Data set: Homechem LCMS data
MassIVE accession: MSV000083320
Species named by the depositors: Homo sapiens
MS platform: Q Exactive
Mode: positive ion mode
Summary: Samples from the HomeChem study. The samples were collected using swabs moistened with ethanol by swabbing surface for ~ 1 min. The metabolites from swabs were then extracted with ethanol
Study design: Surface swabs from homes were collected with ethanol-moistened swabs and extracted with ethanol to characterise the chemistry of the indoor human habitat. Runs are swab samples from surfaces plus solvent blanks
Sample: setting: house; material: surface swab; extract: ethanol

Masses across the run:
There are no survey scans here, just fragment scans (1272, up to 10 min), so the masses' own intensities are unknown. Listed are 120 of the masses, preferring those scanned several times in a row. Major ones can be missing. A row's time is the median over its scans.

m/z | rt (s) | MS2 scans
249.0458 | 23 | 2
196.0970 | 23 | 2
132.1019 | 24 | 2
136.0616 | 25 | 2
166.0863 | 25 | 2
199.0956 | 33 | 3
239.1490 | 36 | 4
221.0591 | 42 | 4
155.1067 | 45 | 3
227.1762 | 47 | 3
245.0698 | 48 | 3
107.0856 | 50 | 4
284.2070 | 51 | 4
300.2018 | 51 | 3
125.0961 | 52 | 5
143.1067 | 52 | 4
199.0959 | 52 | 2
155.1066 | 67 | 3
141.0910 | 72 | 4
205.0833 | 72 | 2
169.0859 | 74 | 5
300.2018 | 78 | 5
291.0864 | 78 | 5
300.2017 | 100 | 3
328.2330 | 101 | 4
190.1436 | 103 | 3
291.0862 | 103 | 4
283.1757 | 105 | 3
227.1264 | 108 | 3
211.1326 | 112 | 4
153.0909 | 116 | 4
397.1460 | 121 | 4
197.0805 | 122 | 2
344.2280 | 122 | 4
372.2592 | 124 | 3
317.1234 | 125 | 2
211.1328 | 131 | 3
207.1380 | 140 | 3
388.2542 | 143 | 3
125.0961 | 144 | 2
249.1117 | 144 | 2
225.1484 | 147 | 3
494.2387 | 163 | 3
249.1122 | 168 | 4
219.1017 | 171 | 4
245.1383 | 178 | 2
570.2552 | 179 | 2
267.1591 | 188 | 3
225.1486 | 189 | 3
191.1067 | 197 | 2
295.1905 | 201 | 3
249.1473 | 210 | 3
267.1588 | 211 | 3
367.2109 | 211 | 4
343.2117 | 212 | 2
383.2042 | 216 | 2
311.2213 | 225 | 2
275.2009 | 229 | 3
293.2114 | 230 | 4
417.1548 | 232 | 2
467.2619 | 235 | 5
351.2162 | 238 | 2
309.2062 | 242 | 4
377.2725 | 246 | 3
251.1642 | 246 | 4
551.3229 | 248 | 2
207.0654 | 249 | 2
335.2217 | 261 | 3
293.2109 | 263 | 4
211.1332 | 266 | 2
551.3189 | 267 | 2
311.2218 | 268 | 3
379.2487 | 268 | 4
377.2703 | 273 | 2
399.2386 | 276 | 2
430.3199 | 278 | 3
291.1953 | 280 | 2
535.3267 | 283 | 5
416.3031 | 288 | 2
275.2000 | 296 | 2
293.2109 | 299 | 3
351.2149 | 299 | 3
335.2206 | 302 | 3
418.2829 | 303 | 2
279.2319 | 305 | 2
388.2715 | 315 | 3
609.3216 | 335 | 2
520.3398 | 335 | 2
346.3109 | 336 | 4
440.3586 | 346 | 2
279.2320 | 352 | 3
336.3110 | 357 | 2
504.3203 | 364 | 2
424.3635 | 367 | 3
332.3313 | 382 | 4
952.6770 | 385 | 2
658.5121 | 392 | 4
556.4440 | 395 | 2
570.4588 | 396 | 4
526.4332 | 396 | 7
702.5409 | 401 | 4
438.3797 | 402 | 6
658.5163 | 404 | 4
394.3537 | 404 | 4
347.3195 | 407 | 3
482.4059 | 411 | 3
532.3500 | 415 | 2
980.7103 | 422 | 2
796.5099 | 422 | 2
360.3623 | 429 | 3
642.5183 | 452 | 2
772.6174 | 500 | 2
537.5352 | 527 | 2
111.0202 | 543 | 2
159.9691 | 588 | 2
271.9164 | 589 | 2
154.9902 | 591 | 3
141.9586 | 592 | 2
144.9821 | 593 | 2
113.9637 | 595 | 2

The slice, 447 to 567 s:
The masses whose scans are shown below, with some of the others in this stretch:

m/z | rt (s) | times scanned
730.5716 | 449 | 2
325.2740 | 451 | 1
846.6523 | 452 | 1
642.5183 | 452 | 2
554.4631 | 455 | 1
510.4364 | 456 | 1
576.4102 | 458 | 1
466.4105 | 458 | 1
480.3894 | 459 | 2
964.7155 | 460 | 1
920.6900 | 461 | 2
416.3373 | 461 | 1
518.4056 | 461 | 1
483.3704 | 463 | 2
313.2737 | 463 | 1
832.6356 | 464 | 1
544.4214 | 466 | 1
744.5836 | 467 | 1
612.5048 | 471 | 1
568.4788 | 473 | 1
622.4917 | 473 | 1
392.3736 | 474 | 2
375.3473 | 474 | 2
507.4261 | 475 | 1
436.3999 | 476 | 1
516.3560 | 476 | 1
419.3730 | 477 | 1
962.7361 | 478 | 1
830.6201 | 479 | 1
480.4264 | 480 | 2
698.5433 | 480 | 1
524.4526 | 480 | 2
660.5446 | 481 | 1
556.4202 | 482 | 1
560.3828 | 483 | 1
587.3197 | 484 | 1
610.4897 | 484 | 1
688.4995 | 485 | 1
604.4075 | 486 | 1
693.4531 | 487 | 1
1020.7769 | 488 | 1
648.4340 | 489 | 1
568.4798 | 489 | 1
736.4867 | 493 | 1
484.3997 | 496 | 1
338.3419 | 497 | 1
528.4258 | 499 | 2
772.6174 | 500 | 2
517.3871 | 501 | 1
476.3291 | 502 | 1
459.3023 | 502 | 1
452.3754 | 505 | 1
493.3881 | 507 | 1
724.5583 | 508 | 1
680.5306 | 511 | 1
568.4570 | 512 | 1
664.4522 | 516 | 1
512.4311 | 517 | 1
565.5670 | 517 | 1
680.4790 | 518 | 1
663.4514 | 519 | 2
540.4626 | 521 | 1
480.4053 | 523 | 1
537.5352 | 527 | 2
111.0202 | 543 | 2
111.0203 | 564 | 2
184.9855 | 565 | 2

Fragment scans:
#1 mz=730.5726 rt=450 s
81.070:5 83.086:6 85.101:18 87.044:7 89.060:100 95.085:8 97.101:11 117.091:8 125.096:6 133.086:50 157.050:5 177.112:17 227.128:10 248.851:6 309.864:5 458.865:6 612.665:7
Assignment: Small ions: 133.086 C6H13O3+, 117.091 C6H13O2+, 97.101 C7H13+, 95.085 C7H11+, 89.060 C4H9O2+, 87.044 C4H7O2+, 85.101 C6H13+, 83.086 C6H11+, 81.070 C6H9+. Possible markers: 133.086 (polyethylene glycol unit), 89.060 (polyethylene glycol unit). Formula: undetermined. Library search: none.

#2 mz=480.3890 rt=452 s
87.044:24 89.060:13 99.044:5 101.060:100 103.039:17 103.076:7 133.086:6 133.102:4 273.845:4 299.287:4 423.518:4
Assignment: Likely formula C25H50O7 ([M+NH4]+, ion C25H54NO7+). This scan alone may not settle the call.
Structure candidates for C25H50O7 [M+NH4]+, most likely first:
CCCCCCCCCCCCCCCOCCOCCOCCOCCOCC(=O)O (7%)
CCCCCCCCCCCCCCCOC(=O)COCCOCCOCCOCCO (in silico) (3%)
CCCCCCCCCCCCCOCCOCCOCCOCCOCCC(=O)OC (3%)
something else (87%)
Annotated peaks:
87.044 = C4H7O2+
99.044 = C5H7O2+
101.060 = C5H9O2+
103.039 = C4H7O3+
103.076 = C5H11O2+
133.102 = C10H13+

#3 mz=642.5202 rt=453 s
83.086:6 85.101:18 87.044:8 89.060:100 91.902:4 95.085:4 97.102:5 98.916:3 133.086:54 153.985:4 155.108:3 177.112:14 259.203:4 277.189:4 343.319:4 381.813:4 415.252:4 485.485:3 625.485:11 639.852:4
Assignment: Small ions: 133.086 C6H13O3+, 89.060 C4H9O2+, 87.044 C4H7O2+, 85.101 C6H13+, 83.086 C6H11+. Possible markers: 133.086 (polyethylene glycol unit), 89.060 (polyethylene glycol unit). Formula: undetermined. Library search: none.

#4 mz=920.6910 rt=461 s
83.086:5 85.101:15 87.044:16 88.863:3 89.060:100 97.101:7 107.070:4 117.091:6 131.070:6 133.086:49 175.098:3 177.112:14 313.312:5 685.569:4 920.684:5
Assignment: Tentatively CCCCCCCCCCCCCCCCOCCOCCOCCOCCOCCOCCOCCOCCOCCOCCOCCOCCOCCOCCOCCO or a related isomer (C46H94O16, [M+NH4]+). Class: Organooxygen compounds.
Structure candidates for C46H94O16 [M+NH4]+, most likely first:
CCCCCCCCCCCCCCCCOCCOCCOCCOCCOCCOCCOCCOCCOCCOCCOCCOCCOCCOCCOCCO (37%)
something else (63%)
Annotated peaks:
83.086 = C6H11+
85.101 = C6H13+
87.044 = C4H7O2+
89.060 = C4H9O2+
97.101 = C7H13+
117.091 = C6H13O2+
131.070 = C6H11O3+
133.086 = C6H13O3+
177.112 = C8H17O4+
920.684 = precursor

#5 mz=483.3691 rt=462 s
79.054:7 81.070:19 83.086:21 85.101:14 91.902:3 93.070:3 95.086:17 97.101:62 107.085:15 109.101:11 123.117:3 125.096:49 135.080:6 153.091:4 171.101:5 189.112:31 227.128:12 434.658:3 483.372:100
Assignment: Candidate ion formulas, none certain: C28H51O6+, score 0.52. The first would be C28H50O6 as [M+H]+. Under C28H51O6+: peaks explained: 227.128 C12H19O4+, 189.112 C9H17O4+, 171.101 C9H15O3+, 153.091 C9H13O2+, 135.080 C9H11O+, 125.096 C8H13O+, 123.117 C9H15+, 109.101 C8H13+, 107.085 C8H11+, 97.101 C7H13+, 95.086 C7H11+, 93.070 C7H9+, 85.101 C6H13+, 83.086 C6H11+, 81.070 C6H9+, 79.054 C6H7+. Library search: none.

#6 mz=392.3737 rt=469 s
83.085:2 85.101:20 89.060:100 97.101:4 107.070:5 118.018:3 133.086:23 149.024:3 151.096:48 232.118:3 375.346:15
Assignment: [M+NH4]+ of C22H46O4; probably 2-[2-(2-hexadecoxyethoxy)ethoxy]ethanol, CCCCCCCCCCCCCCCCOCCOCCOCCO or a near isomer. Class: Organooxygen compounds.
Annotated peaks:
85.101 = C6H13+
97.101 = C7H13+
107.070 = C4H11O3+
151.096 = C6H15O4+
375.346 = C22H47O4+ (NH3 lost)

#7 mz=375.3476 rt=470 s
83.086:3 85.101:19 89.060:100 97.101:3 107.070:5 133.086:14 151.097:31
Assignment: Elutes with scan 6, and the two masses fit one molecule, C22H46O4, as [M+NH4]+ there and [M+H]+ here. [M+H]+ of C22H46O4; probably 2-[2-(2-hexadecoxyethoxy)ethoxy]ethanol, CCCCCCCCCCCCCCCCOCCOCCOCCO or a near isomer. Class: Organooxygen compounds.
Annotated peaks:
85.101 = C6H13+
107.070 = C4H11O3+
151.097 = C6H15O4+

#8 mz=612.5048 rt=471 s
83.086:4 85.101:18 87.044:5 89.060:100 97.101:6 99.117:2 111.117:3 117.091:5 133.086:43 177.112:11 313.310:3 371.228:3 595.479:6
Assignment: Tentatively CCCCCCCCCCCCCCCCOCCOCCOCCOCCOCCOCCOCCOCCO or a related isomer (C32H66O9, [M+NH4]+). Class: Organooxygen compounds.
Annotated peaks:
85.101 = C6H13+
87.044 = C4H7O2+
97.101 = C7H13+
117.091 = C6H13O2+
595.479 = C32H67O9+ (NH3 lost)

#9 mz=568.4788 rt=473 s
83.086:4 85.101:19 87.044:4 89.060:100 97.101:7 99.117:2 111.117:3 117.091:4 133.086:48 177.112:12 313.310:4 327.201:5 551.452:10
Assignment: Tentatively CCCCCCCCCCCCCCCCOCCOCCOCCOCCOCCOCCOCCO or a related isomer (C30H62O8, [M+NH4]+). Class: Organooxygen compounds.
Annotated peaks:
83.086 = C6H11+
85.101 = C6H13+
87.044 = C4H7O2+
97.101 = C7H13+
327.201 = C14H31O8+
551.452 = C30H63O8+ (NH3 lost)

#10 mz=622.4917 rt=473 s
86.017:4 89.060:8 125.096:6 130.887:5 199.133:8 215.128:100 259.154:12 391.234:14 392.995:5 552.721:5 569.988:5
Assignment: Small ions: 125.096 C8H13O+, 89.060 C4H9O2+. Formula: undetermined. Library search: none.

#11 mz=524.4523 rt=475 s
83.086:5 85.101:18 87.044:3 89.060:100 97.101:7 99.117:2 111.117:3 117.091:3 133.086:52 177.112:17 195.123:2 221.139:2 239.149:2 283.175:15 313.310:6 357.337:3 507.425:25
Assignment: Tentatively CCCCCCCCCCCCCCCCOCCOCCOCCOCCOCCOCCO or a related isomer (C28H58O7, [M+NH4]+). Class: Organooxygen compounds.
Annotated peaks:
83.086 = C6H11+
85.101 = C6H13+
97.101 = C7H13+
283.175 = C12H27O7+
507.425 = C28H59O7+ (NH3 lost)

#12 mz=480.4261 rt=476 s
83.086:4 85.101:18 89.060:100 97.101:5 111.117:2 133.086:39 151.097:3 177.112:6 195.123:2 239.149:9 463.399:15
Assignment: Tentatively 2-[2-[2-[2-(2-hexadecoxyethoxy)ethoxy]ethoxy]ethoxy]ethanol, CCCCCCCCCCCCCCCCOCCOCCOCCOCCOCCO or a related isomer (C26H54O6, [M+NH4]+).
Annotated peaks:
85.101 = C6H13+
97.101 = C7H13+
239.149 = C10H23O6+
463.399 = C26H55O6+ (NH3 lost)

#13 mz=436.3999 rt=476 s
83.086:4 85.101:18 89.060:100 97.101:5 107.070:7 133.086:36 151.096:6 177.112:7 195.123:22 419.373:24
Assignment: [M+NH4]+ of C24H50O5; probably 2-[2-[2-(2-hexadecoxyethoxy)ethoxy]ethoxy]ethanol, CCCCCCCCCCCCCCCCOCCOCCOCCOCCO or a near isomer. Class: Organooxygen compounds.
Annotated peaks:
85.101 = C6H13+
97.101 = C7H13+
107.070 = C4H11O3+
151.096 = C6H15O4+
195.123 = C8H19O5+
419.373 = C24H51O5+ (NH3 lost)

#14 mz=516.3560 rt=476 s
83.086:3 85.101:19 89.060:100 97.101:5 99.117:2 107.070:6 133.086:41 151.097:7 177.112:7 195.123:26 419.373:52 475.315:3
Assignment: Tentatively CCCCCCCCCCCCCCCCOCCOCCOCCOCCOS(=O)(=O)O or a related isomer (C24H50O8S, [M+NH4]+). Class: Organic sulfuric acids and derivatives.
Annotated peaks:
85.101 = C6H13+
89.060 = C4H9O2+
97.101 = C7H13+
107.070 = C4H11O3+
133.086 = C6H13O3+
151.097 = C6H15O4+
177.112 = C8H17O4+
195.123 = C8H19O5+
419.373 = C24H51O5+ (H3NO3S lost)

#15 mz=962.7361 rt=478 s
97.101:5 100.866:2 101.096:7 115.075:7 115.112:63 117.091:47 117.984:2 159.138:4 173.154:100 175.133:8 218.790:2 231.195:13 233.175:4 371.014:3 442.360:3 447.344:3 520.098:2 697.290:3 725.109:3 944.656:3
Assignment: Tentative composition C49H104NO16+.
Structure candidates for C49H100O16 [M+NH4]+, most likely first:
CCCCOCC(C)OCC(C)OCC(C)OCC(C)OCC(C)OCC(C)OCC(C)OCC(C)OCC(C)OCC(C)OCC(C)OCC(C)OCC(C)OCC(C)OCC(C)O (in silico) (13%)
something else (87%)
Annotated peaks:
97.101 = C7H13+
101.096 = C6H13O+
115.075 = C6H11O2+
115.112 = C7H15O+
117.091 = C6H13O2+
173.154 = C10H21O2+
175.133 = C9H19O3+
231.195 = C13H27O3+
233.175 = C12H25O4+

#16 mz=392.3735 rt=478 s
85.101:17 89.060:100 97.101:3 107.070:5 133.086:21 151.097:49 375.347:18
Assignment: [M+NH4]+ of C22H46O4; probably 2-[2-(2-hexadecoxyethoxy)ethoxy]ethanol, CCCCCCCCCCCCCCCCOCCOCCOCCO or a near isomer. Class: Organooxygen compounds.
Annotated peaks:
85.101 = C6H13+
107.070 = C4H11O3+
151.097 = C6H15O4+
375.347 = C22H47O4+ (NH3 lost)

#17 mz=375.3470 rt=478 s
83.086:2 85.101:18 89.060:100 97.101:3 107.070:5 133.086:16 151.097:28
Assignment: Comes out with scan 6, and together they fit one molecule, C22H46O4, as [M+NH4]+ there and [M+H]+ here. [M+H]+ of C22H46O4; probably 2-[2-(2-hexadecoxyethoxy)ethoxy]ethanol, CCCCCCCCCCCCCCCCOCCOCCOCCO or a near isomer. Class: Organooxygen compounds.
Annotated peaks:
85.101 = C6H13+
107.070 = C4H11O3+
151.097 = C6H15O4+

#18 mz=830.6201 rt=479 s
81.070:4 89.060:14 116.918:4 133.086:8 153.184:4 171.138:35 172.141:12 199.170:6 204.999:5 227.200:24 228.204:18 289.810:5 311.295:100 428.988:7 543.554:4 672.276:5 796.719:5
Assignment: Likely formula C42H84O14 ([M+NH4]+, ion C42H88NO14+). Class: Fatty Acyls.
Structure candidates for C42H84O14 [M+NH4]+, most likely first:
CCCCCCCCCCCCCCCCCC(=O)OCCOCCOCCOCCOCCOCCOCCOCCOCCOCCOCCOCCO (49%)
CC(CCC(C(=O)OCCOCCOCCOCCOCCOCCOCCOCCOCCOCCOCCOCCO)C(C)CC(C)(C)C)CC(C)(C)C (3%)
something else (48%)
Annotated peaks:
89.060 = C4H9O2+
133.086 = C6H13O3+
171.138 = C10H19O2+
199.170 = C12H23O2+
227.200 = C14H27O2+
311.295 = C20H39O2+

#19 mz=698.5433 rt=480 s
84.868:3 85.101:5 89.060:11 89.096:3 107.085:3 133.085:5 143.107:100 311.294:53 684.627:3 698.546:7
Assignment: Likely formula C36H72O11 ([M+NH4]+, ion C36H76NO11+). This scan alone may not settle the call.
Structure candidates for C36H72O11 [M+NH4]+, most likely first:
CCCCCCCCCCCCCCCCCC(=O)OCCOCCOCCOCCOCCOCCOCCOCCOCCO (45%)
something else (55%)
Annotated peaks:
85.101 = C6H13+
89.060 = C4H9O2+
133.085 = C6H13O3+
143.107 = C8H15O2+
311.294 = C20H39O2+
698.546 = precursor

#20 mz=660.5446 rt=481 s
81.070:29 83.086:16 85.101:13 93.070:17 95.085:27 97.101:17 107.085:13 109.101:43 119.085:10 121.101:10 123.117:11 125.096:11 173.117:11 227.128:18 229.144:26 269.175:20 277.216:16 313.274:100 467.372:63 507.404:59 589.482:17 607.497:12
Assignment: Small ions: 173.117 C9H17O3+, 125.096 C8H13O+, 123.117 C9H15+, 121.101 C9H13+, 119.085 C9H11+, 109.101 C8H13+, 107.085 C8H11+, 97.101 C7H13+, 95.085 C7H11+, 93.070 C7H9+, 85.101 C6H13+, 83.086 C6H11+, 81.070 C6H9+. Formula: undetermined. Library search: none.

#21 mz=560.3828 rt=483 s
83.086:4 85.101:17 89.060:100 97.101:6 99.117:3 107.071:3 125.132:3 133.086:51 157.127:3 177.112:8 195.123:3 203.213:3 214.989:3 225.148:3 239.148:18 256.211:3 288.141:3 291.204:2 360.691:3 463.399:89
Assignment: Tentatively CCCCCCCCCCCCCCCCOCCOCCOCCOCCOCCOS(=O)(=O)O or a related isomer (C26H54O9S, [M+NH4]+). Class: Organic sulfuric acids and derivatives.
Annotated peaks:
83.086 = C6H11+
85.101 = C6H13+
89.060 = C4H9O2+
97.101 = C7H13+
133.086 = C6H13O3+
177.112 = C8H17O4+
239.148 = C10H23O6+
463.399 = C26H55O6+ (H3NO3S lost)

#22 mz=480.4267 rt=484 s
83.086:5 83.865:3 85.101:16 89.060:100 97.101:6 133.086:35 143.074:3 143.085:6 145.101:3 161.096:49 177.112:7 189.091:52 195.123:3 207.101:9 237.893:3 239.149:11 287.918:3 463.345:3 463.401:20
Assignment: Likely formula C26H54O6 ([M+NH4]+, ion C26H58NO6+). Class: Organooxygen compounds. This scan alone may not settle the call.
Structure candidates for C26H54O6 [M+NH4]+, most likely first:
2-[2-[2-[2-(2-hexadecoxyethoxy)ethoxy]ethoxy]ethoxy]ethanol, CCCCCCCCCCCCCCCCOCCOCCOCCOCCOCCO (39%)
something else (61%)
Annotated peaks:
83.086 = C6H11+
85.101 = C6H13+
97.101 = C7H13+
143.085 = C11H11+
161.096 = C11H13O+
239.149 = C10H23O6+
463.401 = C26H55O6+ (NH3 lost)

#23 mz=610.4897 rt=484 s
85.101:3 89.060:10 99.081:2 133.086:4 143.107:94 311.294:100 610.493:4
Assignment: Tentatively CCCCCCCCCCCCCCCCCC(=O)OCCOCCOCCOCCOCCOCCOCCO or a related isomer (C32H64O9, [M+NH4]+). This scan alone may not settle the call.
Annotated peaks:
143.107 = C8H15O2+
311.294 = C20H39O2+
610.493 = precursor

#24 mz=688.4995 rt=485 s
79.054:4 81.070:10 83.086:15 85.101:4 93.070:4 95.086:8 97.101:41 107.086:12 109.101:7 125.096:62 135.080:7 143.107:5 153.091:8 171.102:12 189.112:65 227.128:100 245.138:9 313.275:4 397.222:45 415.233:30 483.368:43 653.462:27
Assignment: Tentative composition C37H70NO10+.
Annotated peaks:
79.054 = C6H7+
81.070 = C6H9+
83.086 = C6H11+
95.086 = C7H11+
97.101 = C7H13+
107.086 = C8H11+
109.101 = C8H13+
125.096 = C8H13O+
135.080 = C9H11O+
143.107 = C8H15O2+
153.091 = C9H13O2+
171.102 = C9H15O3+
189.112 = C9H17O4+
227.128 = C12H19O4+
245.138 = C12H21O5+
415.233 = C21H35O8+
483.368 = C28H51O6+
653.462 = C37H65O9+ (H2O + NH3 lost)

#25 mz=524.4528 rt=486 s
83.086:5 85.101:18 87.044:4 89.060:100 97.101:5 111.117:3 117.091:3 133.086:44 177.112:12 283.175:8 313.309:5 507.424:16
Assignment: Tentatively CCCCCCCCCCCCCCCCOCCOCCOCCOCCOCCOCCO or a related isomer (C28H58O7, [M+NH4]+). Class: Organooxygen compounds.
Annotated peaks:
83.086 = C6H11+
85.101 = C6H13+
97.101 = C7H13+
283.175 = C12H27O7+
507.424 = C28H59O7+ (NH3 lost)

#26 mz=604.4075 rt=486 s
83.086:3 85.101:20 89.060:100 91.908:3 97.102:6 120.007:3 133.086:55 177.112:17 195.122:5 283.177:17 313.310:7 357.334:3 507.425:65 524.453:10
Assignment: Tentatively CCCCCCCCCCCCCCCCOCCOCCOCCOCCOCCOCCOS(=O)(=O)O or a related isomer (C28H58O10S, [M+NH4]+). Class: Organic sulfuric acids and derivatives.
Annotated peaks:
85.101 = C6H13+
89.060 = C4H9O2+
97.102 = C7H13+
133.086 = C6H13O3+
177.112 = C8H17O4+
195.122 = C8H19O5+
313.310 = C20H41O2+
507.425 = C28H59O7+ (H3NO3S lost)

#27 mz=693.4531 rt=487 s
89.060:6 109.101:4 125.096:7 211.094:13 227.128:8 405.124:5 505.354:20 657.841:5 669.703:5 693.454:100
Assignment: Tentative composition C37H66NaO10+.
Annotated peaks:
109.101 = C8H13+
125.096 = C8H13O+
211.094 = C9H16NaO4+
227.128 = C12H19O4+
505.354 = C30H49O6+
693.454 = precursor

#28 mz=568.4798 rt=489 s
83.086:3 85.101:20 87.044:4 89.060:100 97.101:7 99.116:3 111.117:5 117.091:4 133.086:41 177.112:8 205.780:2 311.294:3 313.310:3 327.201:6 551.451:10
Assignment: Tentatively CCCCCCCCCCCCCCCCOCCOCCOCCOCCOCCOCCOCCO or a related isomer (C30H62O8, [M+NH4]+). Class: Organooxygen compounds.
Annotated peaks:
85.101 = C6H13+
87.044 = C4H7O2+
97.101 = C7H13+
111.117 = C8H15+
117.091 = C6H13O2+
327.201 = C14H31O8+
551.451 = C30H63O8+ (NH3 lost)

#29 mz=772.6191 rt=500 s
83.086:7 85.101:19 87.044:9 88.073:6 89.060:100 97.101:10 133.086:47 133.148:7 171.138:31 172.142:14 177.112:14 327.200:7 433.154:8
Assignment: Small ions: 171.138 C10H19O2+, 133.086 C6H13O3+, 97.101 C7H13+, 89.060 C4H9O2+, 87.044 C4H7O2+, 85.101 C6H13+, 83.086 C6H11+. Possible markers: 133.086 (polyethylene glycol unit), 89.060 (polyethylene glycol unit). Formula: undetermined. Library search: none.

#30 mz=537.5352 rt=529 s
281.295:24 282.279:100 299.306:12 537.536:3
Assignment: [M+H]+ of C34H68N2O2; probably N-[2-(hexadecanoylamino)ethyl]hexadecanamide, CCCCCCCCCCCCCCCC(=O)NCCNC(=O)CCCCCCCCCCCCCCC or a near isomer. Class: Fatty Acyls.
Annotated peaks:
281.295 = C18H37N2+
282.279 = C18H36NO+
299.306 = C18H39N2O+
537.536 = precursor

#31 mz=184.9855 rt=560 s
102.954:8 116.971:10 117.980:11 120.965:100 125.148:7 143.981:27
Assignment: Reads as inorganic or metal-containing ion.

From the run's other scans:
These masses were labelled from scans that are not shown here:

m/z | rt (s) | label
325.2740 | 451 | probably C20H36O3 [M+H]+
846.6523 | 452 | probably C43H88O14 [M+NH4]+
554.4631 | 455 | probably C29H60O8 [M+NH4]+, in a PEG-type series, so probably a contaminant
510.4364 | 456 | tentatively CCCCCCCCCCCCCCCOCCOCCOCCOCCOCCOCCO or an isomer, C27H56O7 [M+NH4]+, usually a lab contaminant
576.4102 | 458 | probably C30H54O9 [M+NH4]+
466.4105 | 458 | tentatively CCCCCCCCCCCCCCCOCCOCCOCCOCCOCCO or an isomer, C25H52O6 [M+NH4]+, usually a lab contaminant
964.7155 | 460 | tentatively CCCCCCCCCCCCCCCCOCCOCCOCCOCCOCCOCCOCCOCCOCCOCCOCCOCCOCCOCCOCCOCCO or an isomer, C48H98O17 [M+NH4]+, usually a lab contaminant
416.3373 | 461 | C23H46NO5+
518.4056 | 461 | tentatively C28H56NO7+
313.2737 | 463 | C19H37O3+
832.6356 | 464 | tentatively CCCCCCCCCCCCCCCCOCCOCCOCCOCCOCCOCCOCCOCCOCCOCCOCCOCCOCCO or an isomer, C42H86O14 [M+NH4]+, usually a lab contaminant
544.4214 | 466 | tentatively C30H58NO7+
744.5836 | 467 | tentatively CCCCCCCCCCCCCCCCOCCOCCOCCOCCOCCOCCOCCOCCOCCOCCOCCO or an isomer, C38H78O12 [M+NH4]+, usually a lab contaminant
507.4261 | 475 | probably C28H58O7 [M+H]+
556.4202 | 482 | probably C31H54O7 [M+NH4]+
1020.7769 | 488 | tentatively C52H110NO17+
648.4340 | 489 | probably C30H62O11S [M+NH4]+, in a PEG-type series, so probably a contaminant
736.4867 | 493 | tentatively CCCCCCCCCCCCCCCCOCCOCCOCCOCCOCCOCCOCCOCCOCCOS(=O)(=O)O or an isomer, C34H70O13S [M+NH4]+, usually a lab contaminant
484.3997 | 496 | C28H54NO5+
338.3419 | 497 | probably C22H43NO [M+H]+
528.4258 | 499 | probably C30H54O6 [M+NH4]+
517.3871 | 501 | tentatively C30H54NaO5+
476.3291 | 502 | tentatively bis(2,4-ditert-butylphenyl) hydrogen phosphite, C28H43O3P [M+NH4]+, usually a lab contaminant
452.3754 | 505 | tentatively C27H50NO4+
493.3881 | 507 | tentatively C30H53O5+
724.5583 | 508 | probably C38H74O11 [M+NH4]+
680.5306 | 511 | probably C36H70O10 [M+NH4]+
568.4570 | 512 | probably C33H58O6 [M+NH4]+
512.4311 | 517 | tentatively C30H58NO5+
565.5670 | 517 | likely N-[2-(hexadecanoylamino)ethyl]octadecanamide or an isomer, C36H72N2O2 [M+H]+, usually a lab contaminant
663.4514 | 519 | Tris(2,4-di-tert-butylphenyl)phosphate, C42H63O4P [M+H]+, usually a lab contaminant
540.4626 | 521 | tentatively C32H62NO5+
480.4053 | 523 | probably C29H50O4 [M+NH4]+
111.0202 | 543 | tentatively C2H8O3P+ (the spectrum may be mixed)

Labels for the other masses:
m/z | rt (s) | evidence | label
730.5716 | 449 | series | probably an ethoxylated polymer, in a series with steps of C2H4O
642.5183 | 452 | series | probably an ethoxylated polymer, in a series with steps of C2H4O
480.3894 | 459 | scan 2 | probably C25H50O7 [M+NH4]+
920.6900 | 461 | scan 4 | tentatively CCCCCCCCCCCCCCCCOCCOCCOCCOCCOCCOCCOCCOCCOCCOCCOCCOCCOCCOCCOCCO or an isomer, C46H94O16 [M+NH4]+, usually a lab contaminant
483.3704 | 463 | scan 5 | unknown
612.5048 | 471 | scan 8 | tentatively CCCCCCCCCCCCCCCCOCCOCCOCCOCCOCCOCCOCCOCCO or an isomer, C32H66O9 [M+NH4]+, usually a lab contaminant
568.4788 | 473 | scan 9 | tentatively CCCCCCCCCCCCCCCCOCCOCCOCCOCCOCCOCCOCCO or an isomer, C30H62O8 [M+NH4]+, usually a lab contaminant
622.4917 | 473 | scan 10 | unknown
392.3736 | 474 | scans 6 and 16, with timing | probably [M+NH4]+ of the molecule that gives 375.3473 (likely 2-[2-(2-hexadecoxyethoxy)ethoxy]ethanol or an isomer), usually a lab contaminant
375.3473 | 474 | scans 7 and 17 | likely 2-[2-(2-hexadecoxyethoxy)ethoxy]ethanol or an isomer, C22H46O4 [M+H]+, usually a lab contaminant
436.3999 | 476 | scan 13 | likely 2-[2-[2-(2-hexadecoxyethoxy)ethoxy]ethoxy]ethanol or an isomer, C24H50O5 [M+NH4]+, usually a lab contaminant
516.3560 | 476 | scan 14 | tentatively CCCCCCCCCCCCCCCCOCCOCCOCCOCCOS(=O)(=O)O or an isomer, C24H50O8S [M+NH4]+, usually a lab contaminant
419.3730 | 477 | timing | probably [M+H]+ of the molecule that gives 436.3999 (C24H50O5), usually a lab contaminant
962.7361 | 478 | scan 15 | tentatively C49H104NO16+
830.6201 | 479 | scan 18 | probably C42H84O14 [M+NH4]+
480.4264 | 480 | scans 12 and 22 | tentatively 2-[2-[2-[2-(2-hexadecoxyethoxy)ethoxy]ethoxy]ethoxy]ethanol or an isomer, C26H54O6 [M+NH4]+, usually a lab contaminant
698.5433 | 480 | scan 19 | probably C36H72O11 [M+NH4]+
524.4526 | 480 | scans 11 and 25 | tentatively CCCCCCCCCCCCCCCCOCCOCCOCCOCCOCCOCCO or an isomer, C28H58O7 [M+NH4]+, usually a lab contaminant
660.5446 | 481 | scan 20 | unknown
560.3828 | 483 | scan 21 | tentatively CCCCCCCCCCCCCCCCOCCOCCOCCOCCOCCOS(=O)(=O)O or an isomer, C26H54O9S [M+NH4]+, usually a lab contaminant
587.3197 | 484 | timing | probably [M+2Na-H]+ of the molecule that gives 560.3828 (tentatively CCCCCCCCCCCCCCCCOCCOCCOCCOCCOCCOS(=O)(=O)O or an isomer), usually a lab contaminant
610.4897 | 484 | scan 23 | tentatively CCCCCCCCCCCCCCCCCC(=O)OCCOCCOCCOCCOCCOCCOCCO or an isomer, C32H64O9 [M+NH4]+, usually a lab contaminant
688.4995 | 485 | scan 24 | tentatively C37H70NO10+
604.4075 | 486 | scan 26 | tentatively CCCCCCCCCCCCCCCCOCCOCCOCCOCCOCCOCCOS(=O)(=O)O or an isomer, C28H58O10S [M+NH4]+, usually a lab contaminant
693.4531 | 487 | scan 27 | tentatively C37H66NaO10+
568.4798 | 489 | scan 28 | tentatively CCCCCCCCCCCCCCCCOCCOCCOCCOCCOCCOCCOCCO or an isomer, C30H62O8 [M+NH4]+, usually a lab contaminant
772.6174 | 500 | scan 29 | unknown
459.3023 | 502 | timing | probably [M+H]+ of the molecule that gives 476.3291 (C28H43O3P), usually a lab contaminant
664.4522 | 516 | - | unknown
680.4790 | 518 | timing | probably [M+NH4]+ of the molecule that gives 663.4514 (Tris(2,4-di-tert-butylphenyl)phosphate), usually a lab contaminant
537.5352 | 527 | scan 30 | likely N-[2-(hexadecanoylamino)ethyl]hexadecanamide or an isomer, C34H68N2O2 [M+H]+, usually a lab contaminant
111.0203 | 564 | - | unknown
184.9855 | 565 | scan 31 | probably an inorganic or metal-containing ion

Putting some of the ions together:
- At 474 s, 2 masses probably come from one molecule, likely 2-[2-(2-hexadecoxyethoxy)ethoxy]ethanol or an isomer (C22H46O4), usually a lab contaminant: 375.3473 [M+H]+ and 392.3736 [M+NH4]+.
- At 476 s, 2 masses probably come from one molecule, likely 2-[2-[2-(2-hexadecoxyethoxy)ethoxy]ethoxy]ethanol or an isomer (C24H50O5), usually a lab contaminant: 436.3999 [M+NH4]+ and 419.3730 [M+H]+.
- At 483 s, 2 masses probably come from one molecule, tentatively CCCCCCCCCCCCCCCCOCCOCCOCCOCCOCCOS(=O)(=O)O or an isomer (C26H54O9S), usually a lab contaminant: 560.3828 [M+NH4]+ and 587.3197 [M+2Na-H]+.
- At 502 s, 2 masses probably come from one molecule, tentatively bis(2,4-ditert-butylphenyl) hydrogen phosphite (C28H43O3P), usually a lab contaminant: 476.3291 [M+NH4]+ and 459.3023 [M+H]+.
- At 519 s, 2 masses probably come from one molecule, Tris(2,4-di-tert-butylphenyl)phosphate (C42H63O4P), usually a lab contaminant: 663.4514 [M+H]+ and 680.4790 [M+NH4]+.